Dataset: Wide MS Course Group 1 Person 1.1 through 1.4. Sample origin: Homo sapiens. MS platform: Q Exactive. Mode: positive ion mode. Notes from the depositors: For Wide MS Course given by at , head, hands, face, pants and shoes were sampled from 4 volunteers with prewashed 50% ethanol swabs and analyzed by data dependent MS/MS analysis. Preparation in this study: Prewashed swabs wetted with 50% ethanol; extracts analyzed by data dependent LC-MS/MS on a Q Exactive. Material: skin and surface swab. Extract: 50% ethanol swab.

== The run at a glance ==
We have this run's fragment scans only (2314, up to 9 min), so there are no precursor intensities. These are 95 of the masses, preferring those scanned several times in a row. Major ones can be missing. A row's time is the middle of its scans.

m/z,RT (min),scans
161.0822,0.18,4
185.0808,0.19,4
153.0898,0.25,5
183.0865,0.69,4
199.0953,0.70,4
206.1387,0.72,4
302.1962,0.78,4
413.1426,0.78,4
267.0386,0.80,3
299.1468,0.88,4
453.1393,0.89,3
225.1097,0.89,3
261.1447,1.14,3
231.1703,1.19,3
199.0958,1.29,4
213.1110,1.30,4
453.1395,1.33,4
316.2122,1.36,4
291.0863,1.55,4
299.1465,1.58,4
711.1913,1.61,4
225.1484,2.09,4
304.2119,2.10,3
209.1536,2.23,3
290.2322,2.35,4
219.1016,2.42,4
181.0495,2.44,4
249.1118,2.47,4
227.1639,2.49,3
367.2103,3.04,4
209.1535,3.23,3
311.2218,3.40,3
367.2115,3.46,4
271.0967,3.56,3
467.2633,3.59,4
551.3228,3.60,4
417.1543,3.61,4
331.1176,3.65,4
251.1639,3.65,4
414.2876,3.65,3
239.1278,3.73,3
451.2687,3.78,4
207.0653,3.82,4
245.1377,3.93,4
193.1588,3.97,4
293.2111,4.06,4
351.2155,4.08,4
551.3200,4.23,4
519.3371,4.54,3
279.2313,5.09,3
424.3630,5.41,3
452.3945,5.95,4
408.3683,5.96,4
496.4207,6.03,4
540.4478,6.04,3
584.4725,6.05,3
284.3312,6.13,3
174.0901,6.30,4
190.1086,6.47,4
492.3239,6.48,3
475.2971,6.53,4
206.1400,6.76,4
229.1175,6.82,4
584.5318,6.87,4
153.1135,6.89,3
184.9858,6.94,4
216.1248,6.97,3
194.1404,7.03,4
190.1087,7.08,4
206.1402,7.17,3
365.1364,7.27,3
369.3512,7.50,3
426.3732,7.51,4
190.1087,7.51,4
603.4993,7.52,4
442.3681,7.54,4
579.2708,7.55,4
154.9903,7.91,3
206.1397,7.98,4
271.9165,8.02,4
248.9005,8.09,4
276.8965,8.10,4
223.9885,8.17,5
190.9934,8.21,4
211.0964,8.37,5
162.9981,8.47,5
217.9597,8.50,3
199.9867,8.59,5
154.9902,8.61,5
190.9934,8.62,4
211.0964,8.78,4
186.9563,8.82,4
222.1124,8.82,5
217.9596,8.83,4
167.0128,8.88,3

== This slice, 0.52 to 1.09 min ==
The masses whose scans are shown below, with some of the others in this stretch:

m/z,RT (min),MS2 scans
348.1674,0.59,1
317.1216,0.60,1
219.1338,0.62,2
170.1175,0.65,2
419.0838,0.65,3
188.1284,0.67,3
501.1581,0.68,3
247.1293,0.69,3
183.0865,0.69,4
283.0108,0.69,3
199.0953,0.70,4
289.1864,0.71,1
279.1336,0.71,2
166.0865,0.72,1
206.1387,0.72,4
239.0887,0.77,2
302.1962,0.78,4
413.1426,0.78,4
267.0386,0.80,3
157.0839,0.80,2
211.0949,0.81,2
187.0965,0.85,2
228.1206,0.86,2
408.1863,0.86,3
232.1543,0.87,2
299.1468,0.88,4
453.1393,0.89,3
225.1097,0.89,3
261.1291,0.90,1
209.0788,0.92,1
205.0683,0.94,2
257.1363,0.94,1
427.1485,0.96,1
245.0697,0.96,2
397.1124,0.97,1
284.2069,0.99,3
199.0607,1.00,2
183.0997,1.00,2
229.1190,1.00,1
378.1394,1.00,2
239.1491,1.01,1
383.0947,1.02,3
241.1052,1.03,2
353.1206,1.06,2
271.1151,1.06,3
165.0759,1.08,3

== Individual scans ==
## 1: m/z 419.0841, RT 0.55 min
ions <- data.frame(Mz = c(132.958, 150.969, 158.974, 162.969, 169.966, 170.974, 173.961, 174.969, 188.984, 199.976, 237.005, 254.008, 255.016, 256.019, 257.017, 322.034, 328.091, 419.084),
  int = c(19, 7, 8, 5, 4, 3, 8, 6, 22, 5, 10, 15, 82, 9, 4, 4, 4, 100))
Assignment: Candidate ion formulas, none certain: C12H20N4NaO9S+ 0.25.

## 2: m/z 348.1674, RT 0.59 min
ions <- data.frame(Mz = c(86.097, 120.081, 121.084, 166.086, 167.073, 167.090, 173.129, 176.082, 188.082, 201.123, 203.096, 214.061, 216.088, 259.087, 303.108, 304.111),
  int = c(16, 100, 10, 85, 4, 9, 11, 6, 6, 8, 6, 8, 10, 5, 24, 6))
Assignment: Low-mass fragments fit 173.129 C8H17N2O2+, 120.081 C8H10N+, 86.097 C5H12N+.

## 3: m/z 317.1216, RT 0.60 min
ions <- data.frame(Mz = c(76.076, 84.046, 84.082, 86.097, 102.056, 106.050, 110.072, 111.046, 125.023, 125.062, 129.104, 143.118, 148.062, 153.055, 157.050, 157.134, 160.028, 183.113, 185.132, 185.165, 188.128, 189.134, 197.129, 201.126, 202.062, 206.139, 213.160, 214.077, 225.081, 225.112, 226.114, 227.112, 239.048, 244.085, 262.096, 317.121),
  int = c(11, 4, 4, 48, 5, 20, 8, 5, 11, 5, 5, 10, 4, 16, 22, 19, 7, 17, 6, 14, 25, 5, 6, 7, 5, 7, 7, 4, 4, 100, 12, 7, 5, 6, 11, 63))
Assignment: Low-mass fragments fit 153.055 C8H9O3+, 143.118 C7H15N2O+, 125.023 C6H5O3+, 110.072 C5H8N3+, 106.050 C3H8NO3+, 86.097 C5H12N+, 76.076 C3H10NO+.

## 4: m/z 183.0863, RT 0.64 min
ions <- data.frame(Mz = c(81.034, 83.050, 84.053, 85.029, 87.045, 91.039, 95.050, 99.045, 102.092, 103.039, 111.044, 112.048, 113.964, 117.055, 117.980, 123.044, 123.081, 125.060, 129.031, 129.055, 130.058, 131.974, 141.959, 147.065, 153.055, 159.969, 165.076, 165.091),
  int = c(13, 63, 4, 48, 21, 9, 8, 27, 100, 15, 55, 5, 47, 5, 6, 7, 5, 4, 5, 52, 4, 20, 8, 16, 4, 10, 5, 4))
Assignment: Likely Mannitol, OCC(O)C(O)C(O)C(O)CO or a close isomer (C6H14O6, [M+H]+). Estimated probability 0.70. Likely class: Organooxygen compounds.
Peaks:
  m/z 81.034 C5H5O+
  m/z 83.050 C5H7O+
  m/z 85.029 C4H5O2+
  m/z 87.045 C4H7O2+
  m/z 91.039 C3H7O3+ (C3H8O3 lost)
  m/z 99.045 C5H7O2+
  m/z 103.039 C4H7O3+
  m/z 111.044 C6H7O2+
  m/z 117.055 C5H9O3+
  m/z 129.055 C6H9O3+ (3 H2O lost)
  m/z 147.065 C6H11O4+ (2 H2O lost)
  m/z 165.076 C6H13O5+ (H2O lost)

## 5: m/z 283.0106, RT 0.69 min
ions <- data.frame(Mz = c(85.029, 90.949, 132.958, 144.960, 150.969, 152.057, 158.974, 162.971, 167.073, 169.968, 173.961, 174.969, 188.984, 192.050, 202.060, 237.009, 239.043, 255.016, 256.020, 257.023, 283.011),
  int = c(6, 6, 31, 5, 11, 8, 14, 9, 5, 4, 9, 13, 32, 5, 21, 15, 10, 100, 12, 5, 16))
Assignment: Losses from the precursor: CO to 255.016, C5H8O4 to 150.969. Low-mass fragments fit 85.029 C4H5O2+. Candidate ion formulas, none certain: C6H14NaO7P2+ 0.14.

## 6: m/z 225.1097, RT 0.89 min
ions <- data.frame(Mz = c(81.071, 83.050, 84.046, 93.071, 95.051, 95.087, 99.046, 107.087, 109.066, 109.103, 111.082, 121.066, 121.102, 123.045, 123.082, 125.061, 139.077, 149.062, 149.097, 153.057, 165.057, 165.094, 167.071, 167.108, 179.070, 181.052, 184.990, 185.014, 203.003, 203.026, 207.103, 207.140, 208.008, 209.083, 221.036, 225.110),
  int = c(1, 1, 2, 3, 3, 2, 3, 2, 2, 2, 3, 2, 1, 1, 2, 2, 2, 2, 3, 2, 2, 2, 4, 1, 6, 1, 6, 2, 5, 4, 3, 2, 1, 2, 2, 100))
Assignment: Ion formula probably C10H18NaO4+. A better scan would help confirm this.

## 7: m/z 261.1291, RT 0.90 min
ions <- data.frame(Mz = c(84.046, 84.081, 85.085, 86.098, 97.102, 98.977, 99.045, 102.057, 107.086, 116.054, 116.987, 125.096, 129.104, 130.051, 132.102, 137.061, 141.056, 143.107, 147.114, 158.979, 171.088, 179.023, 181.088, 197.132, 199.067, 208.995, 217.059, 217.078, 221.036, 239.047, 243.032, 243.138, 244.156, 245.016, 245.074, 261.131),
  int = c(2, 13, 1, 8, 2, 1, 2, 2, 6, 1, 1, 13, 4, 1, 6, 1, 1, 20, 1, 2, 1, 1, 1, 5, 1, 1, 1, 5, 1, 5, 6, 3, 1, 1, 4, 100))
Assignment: Low-mass fragments fit 171.088 C6H11N4O2+, 125.096 C8H13O+, 107.086 C8H11+, 84.081 C5H10N+.

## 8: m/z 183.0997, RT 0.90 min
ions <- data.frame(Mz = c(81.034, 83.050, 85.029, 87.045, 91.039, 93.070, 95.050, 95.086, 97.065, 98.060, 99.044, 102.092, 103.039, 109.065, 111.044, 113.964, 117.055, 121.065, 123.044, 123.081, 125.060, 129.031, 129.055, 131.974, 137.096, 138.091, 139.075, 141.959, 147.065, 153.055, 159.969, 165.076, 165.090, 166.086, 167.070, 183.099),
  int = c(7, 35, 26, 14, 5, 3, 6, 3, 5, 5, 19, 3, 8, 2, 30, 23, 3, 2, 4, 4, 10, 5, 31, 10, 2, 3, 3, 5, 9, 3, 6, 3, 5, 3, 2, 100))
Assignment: Ion formula probably C6H11N6O+. Much of the strong signal is not assigned to this ion.

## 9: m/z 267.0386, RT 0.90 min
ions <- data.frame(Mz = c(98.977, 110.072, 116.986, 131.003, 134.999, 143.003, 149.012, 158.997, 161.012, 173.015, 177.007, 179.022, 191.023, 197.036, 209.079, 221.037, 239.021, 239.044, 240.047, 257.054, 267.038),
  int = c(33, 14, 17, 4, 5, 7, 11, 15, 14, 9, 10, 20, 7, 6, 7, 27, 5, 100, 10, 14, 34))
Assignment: Likely metal adduct ion. Estimated probability 0.75.

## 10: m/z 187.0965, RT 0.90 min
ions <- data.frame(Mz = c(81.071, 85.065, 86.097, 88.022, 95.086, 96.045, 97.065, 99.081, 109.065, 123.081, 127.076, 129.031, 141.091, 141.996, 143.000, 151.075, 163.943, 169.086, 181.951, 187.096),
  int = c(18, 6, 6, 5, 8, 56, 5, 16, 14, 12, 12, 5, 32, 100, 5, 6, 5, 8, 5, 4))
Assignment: C9H15O4+; most likely C9H14O4 as [M+H]+. No structure assigned. Much of the strong signal is not assigned to this ion.

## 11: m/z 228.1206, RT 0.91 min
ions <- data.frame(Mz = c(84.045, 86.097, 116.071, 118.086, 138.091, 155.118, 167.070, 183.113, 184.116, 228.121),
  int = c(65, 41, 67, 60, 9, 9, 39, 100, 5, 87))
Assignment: Ion formula C9H19NNaO4+; adduct and structure open. Estimated probability 0.98. Likely class: Fatty Acyls. This ion alone may not settle the call.
Peaks:
  m/z 84.045 C4H6NO+
  m/z 86.097 C5H12N+ (C4H7NaO4 lost)
  m/z 116.071 C5H10NO2+ (C4H9NaO2 lost)
  m/z 118.086 C5H12NO2+ (C4H7NaO2 lost)
  m/z 138.091 C8H12NO+
  m/z 228.121 C9H19NNaO4+ (precursor)

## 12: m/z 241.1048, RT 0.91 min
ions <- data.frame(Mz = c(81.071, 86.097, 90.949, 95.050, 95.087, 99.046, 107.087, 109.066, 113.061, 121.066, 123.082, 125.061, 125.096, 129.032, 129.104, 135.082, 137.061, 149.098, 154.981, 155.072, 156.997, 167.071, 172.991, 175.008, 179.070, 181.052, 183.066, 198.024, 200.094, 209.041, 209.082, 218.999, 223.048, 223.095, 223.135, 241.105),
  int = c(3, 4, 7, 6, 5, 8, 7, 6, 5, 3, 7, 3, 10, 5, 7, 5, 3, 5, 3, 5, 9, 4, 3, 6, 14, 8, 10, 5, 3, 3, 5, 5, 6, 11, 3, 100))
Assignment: Losses from the precursor: H2O to 223.095. Low-mass fragments fit 167.071 C9H11O3+, 125.096 C8H13O+.

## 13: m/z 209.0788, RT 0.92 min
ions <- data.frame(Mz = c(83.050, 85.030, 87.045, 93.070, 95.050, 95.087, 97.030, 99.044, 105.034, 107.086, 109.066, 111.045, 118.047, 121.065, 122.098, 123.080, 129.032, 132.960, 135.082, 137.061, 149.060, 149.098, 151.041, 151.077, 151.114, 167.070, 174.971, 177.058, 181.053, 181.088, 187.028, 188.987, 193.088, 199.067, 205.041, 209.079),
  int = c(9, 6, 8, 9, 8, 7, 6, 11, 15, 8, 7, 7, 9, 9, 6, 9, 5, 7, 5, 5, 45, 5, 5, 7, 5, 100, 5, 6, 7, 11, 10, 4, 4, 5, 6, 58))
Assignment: Ion formula probably C9H14NaO4+. This ion alone may not settle the call. Estimated probability 0.75.
Peaks:
  m/z 83.050 C5H7O+ (C4H7NaO3 lost)
  m/z 87.045 C4H7O2+ (C5H7NaO2 lost)
  m/z 93.070 C7H9+ (C2H5NaO4 lost)
  m/z 95.050 C6H7O+ (C3H7NaO3 lost)
  m/z 99.044 C5H7O2+ (C4H7NaO2 lost)
  m/z 105.034 C7H5O+
  m/z 107.086 C8H11+ (CH3NaO4 lost)
  m/z 121.065 C8H9O+
  m/z 123.080 C8H11O+ (CH3NaO3 lost)
  m/z 149.060 C9H9O2+
  m/z 167.070 C9H11O3+
  m/z 209.079 C9H14NaO4+ (precursor)

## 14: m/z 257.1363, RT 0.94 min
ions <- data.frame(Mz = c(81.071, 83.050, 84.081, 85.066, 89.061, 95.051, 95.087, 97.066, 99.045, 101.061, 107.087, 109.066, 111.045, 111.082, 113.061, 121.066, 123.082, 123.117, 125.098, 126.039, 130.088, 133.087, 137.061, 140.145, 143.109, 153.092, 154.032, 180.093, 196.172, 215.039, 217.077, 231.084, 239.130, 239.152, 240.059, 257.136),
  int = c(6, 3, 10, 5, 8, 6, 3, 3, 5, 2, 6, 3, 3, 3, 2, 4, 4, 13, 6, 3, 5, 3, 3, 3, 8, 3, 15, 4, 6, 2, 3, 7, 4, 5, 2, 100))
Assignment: Low-mass fragments fit 84.081 C5H10N+.

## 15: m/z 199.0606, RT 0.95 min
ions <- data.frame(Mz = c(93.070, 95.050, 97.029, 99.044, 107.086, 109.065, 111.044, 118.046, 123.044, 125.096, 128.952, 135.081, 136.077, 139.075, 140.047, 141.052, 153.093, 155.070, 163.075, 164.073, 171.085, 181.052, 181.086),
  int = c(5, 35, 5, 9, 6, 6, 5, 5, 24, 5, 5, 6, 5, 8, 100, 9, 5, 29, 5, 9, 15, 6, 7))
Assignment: Tentative: Syringic acid (C9H10O5, [M+H]+), COc1cc(C(=O)O)cc(OC)c1O, or a close isomer. Belongs to Benzenoids > Benzene and substituted derivatives.
Peaks:
  m/z 95.050 C6H7O+ (C3H4O4 lost)
  m/z 97.029 C5H5O2+ (C4H6O3 lost)
  m/z 123.044 C7H7O2+ (C2H4O3 lost)
  m/z 140.047 C7H8O3+•
  m/z 155.070 C8H11O3+ (CO2 lost)

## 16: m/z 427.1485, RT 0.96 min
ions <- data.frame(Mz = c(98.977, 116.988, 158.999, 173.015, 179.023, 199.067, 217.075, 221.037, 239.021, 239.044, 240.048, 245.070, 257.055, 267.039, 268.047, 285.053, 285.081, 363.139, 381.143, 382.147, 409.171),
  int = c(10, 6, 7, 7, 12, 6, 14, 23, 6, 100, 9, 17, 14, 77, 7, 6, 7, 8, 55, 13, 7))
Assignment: Reads as iron adduct ion (FeC16H32N2O6Na+). Estimated probability 0.55.

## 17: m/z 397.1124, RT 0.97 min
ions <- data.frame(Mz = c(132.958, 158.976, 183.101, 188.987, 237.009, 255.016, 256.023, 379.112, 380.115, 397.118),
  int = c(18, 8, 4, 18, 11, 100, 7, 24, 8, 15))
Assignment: Ion formula probably C18H21O10+. This ion alone may not settle the call.

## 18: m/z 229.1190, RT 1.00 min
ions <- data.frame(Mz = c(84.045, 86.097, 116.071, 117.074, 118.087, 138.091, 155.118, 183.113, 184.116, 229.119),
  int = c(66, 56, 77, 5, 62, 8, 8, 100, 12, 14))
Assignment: C10H16N2O4, [M+H]+: Pyroglutamylvaline or an isomer (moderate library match). CC(C)C(NC(=O)C1CCC(=O)N1)C(=O)O. (Carboxylic acids and derivatives).
Peaks:
  m/z 84.045 C4H6NO+ (C6H11NO3 lost)
  m/z 86.097 C5H12N+ (C5H5NO4 lost)
  m/z 116.071 C5H10NO2+ (C5H7NO2 lost)
  m/z 118.087 C5H12NO2+ (C5H5NO2 lost)
  m/z 138.091 C8H12NO+ (C2H5NO3 lost)
  m/z 155.118 C8H15N2O+ (C2H2O3 lost)
  m/z 183.113 C9H15N2O2+ (CH2O2 lost)
  m/z 229.119 C10H17N2O4+ (precursor)

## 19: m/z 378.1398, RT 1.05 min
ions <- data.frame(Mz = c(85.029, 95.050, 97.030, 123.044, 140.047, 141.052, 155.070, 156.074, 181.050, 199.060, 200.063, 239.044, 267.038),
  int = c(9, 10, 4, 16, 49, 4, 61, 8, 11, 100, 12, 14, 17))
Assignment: [M+NH4]+ of C15H20O10: Glucosyringic acid, COc1cc(C(=O)O)cc(OC)c1OC1OC(CO)C(O)C(O)C1O, or an isomer much like it. Estimated probability 0.94. Likely class: Tannins.
Peaks:
  m/z 85.029 C4H5O2+
  m/z 95.050 C6H7O+
  m/z 123.044 C7H7O2+
  m/z 140.047 C7H8O3+•
  m/z 155.070 C8H11O3+
  m/z 181.050 C9H9O4+ (C6H15NO6 lost)
  m/z 199.060 C9H11O5+ (C6H13NO5 lost)
Candidates for C15H20O10 [M+NH4]+, with the chance of each:
  Glucosyringic acid, COc1cc(C(=O)O)cc(OC)c1OC1OC(CO)C(O)C(O)C1O: 0.40
  Benzoic acid + 1O, 2MeO, O-Hex, COc1cc(C(=O)OC2OC(CO)C(O)C(O)C2O)cc(OC)c1O: 0.12
  not listed: 0.48

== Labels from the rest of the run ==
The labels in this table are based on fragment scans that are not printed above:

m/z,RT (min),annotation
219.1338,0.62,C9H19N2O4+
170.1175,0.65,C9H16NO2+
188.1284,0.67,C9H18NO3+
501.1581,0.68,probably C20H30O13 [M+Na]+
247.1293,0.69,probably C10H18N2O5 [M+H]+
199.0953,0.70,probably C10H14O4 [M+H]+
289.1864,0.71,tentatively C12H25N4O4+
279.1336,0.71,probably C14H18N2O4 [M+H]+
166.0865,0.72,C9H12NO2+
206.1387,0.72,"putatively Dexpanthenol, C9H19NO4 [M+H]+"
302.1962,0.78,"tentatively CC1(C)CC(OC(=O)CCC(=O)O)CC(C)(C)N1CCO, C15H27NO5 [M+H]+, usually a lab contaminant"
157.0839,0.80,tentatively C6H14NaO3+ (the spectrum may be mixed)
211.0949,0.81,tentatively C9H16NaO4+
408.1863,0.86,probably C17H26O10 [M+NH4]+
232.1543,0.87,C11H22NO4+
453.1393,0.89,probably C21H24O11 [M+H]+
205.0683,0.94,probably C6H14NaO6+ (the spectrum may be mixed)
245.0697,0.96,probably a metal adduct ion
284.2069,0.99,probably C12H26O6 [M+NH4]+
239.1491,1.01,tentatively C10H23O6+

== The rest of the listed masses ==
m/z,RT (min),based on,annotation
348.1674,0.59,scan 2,unassigned
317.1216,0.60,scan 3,unassigned
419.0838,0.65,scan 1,unassigned
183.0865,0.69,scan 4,"likely Mannitol or an isomer, C6H14O6 [M+H]+"
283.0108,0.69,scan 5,unassigned
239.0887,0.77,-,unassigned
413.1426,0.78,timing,probably [M+Na]+ of the molecule that gives 408.1863 (C17H26O10)
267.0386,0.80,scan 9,probably a metal adduct ion
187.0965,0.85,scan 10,probably C9H14O4 [M+H]+ (the spectrum may be mixed)
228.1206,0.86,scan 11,probably C9H19NNaO4+
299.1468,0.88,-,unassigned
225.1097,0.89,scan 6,tentatively C10H18NaO4+
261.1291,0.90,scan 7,unassigned
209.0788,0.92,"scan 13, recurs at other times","tentatively C9H14NaO4+ (perhaps background, or a peak's tail)"
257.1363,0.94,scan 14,unassigned
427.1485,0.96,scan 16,probably an iron adduct ion
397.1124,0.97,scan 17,tentatively C18H21O10+
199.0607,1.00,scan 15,"tentatively Syringic acid or an isomer, C9H10O5 [M+H]+"
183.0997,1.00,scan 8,tentatively C6H11N6O+ (the spectrum may be mixed)
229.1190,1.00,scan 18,"tentatively Pyroglutamylvaline or an isomer, C10H16N2O4 [M+H]+"
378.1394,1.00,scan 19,"Glucosyringic acid or an isomer, C15H20O10 [M+NH4]+"
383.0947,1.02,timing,probably [M+Na]+ of the molecule that gives 378.1394 (Glucosyringic acid or an isomer)
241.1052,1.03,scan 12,unassigned
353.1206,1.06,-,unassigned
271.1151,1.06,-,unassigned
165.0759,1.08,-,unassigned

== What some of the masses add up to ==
- At 0.86 min, 2 masses probably come from one molecule, C17H26O10: 408.1863 [M+NH4]+ and 413.1426 [M+Na]+.
- At 1.00 min, 2 masses probably come from one molecule, Glucosyringic acid or an isomer (C15H20O10): 378.1394 [M+NH4]+ and 383.0947 [M+Na]+.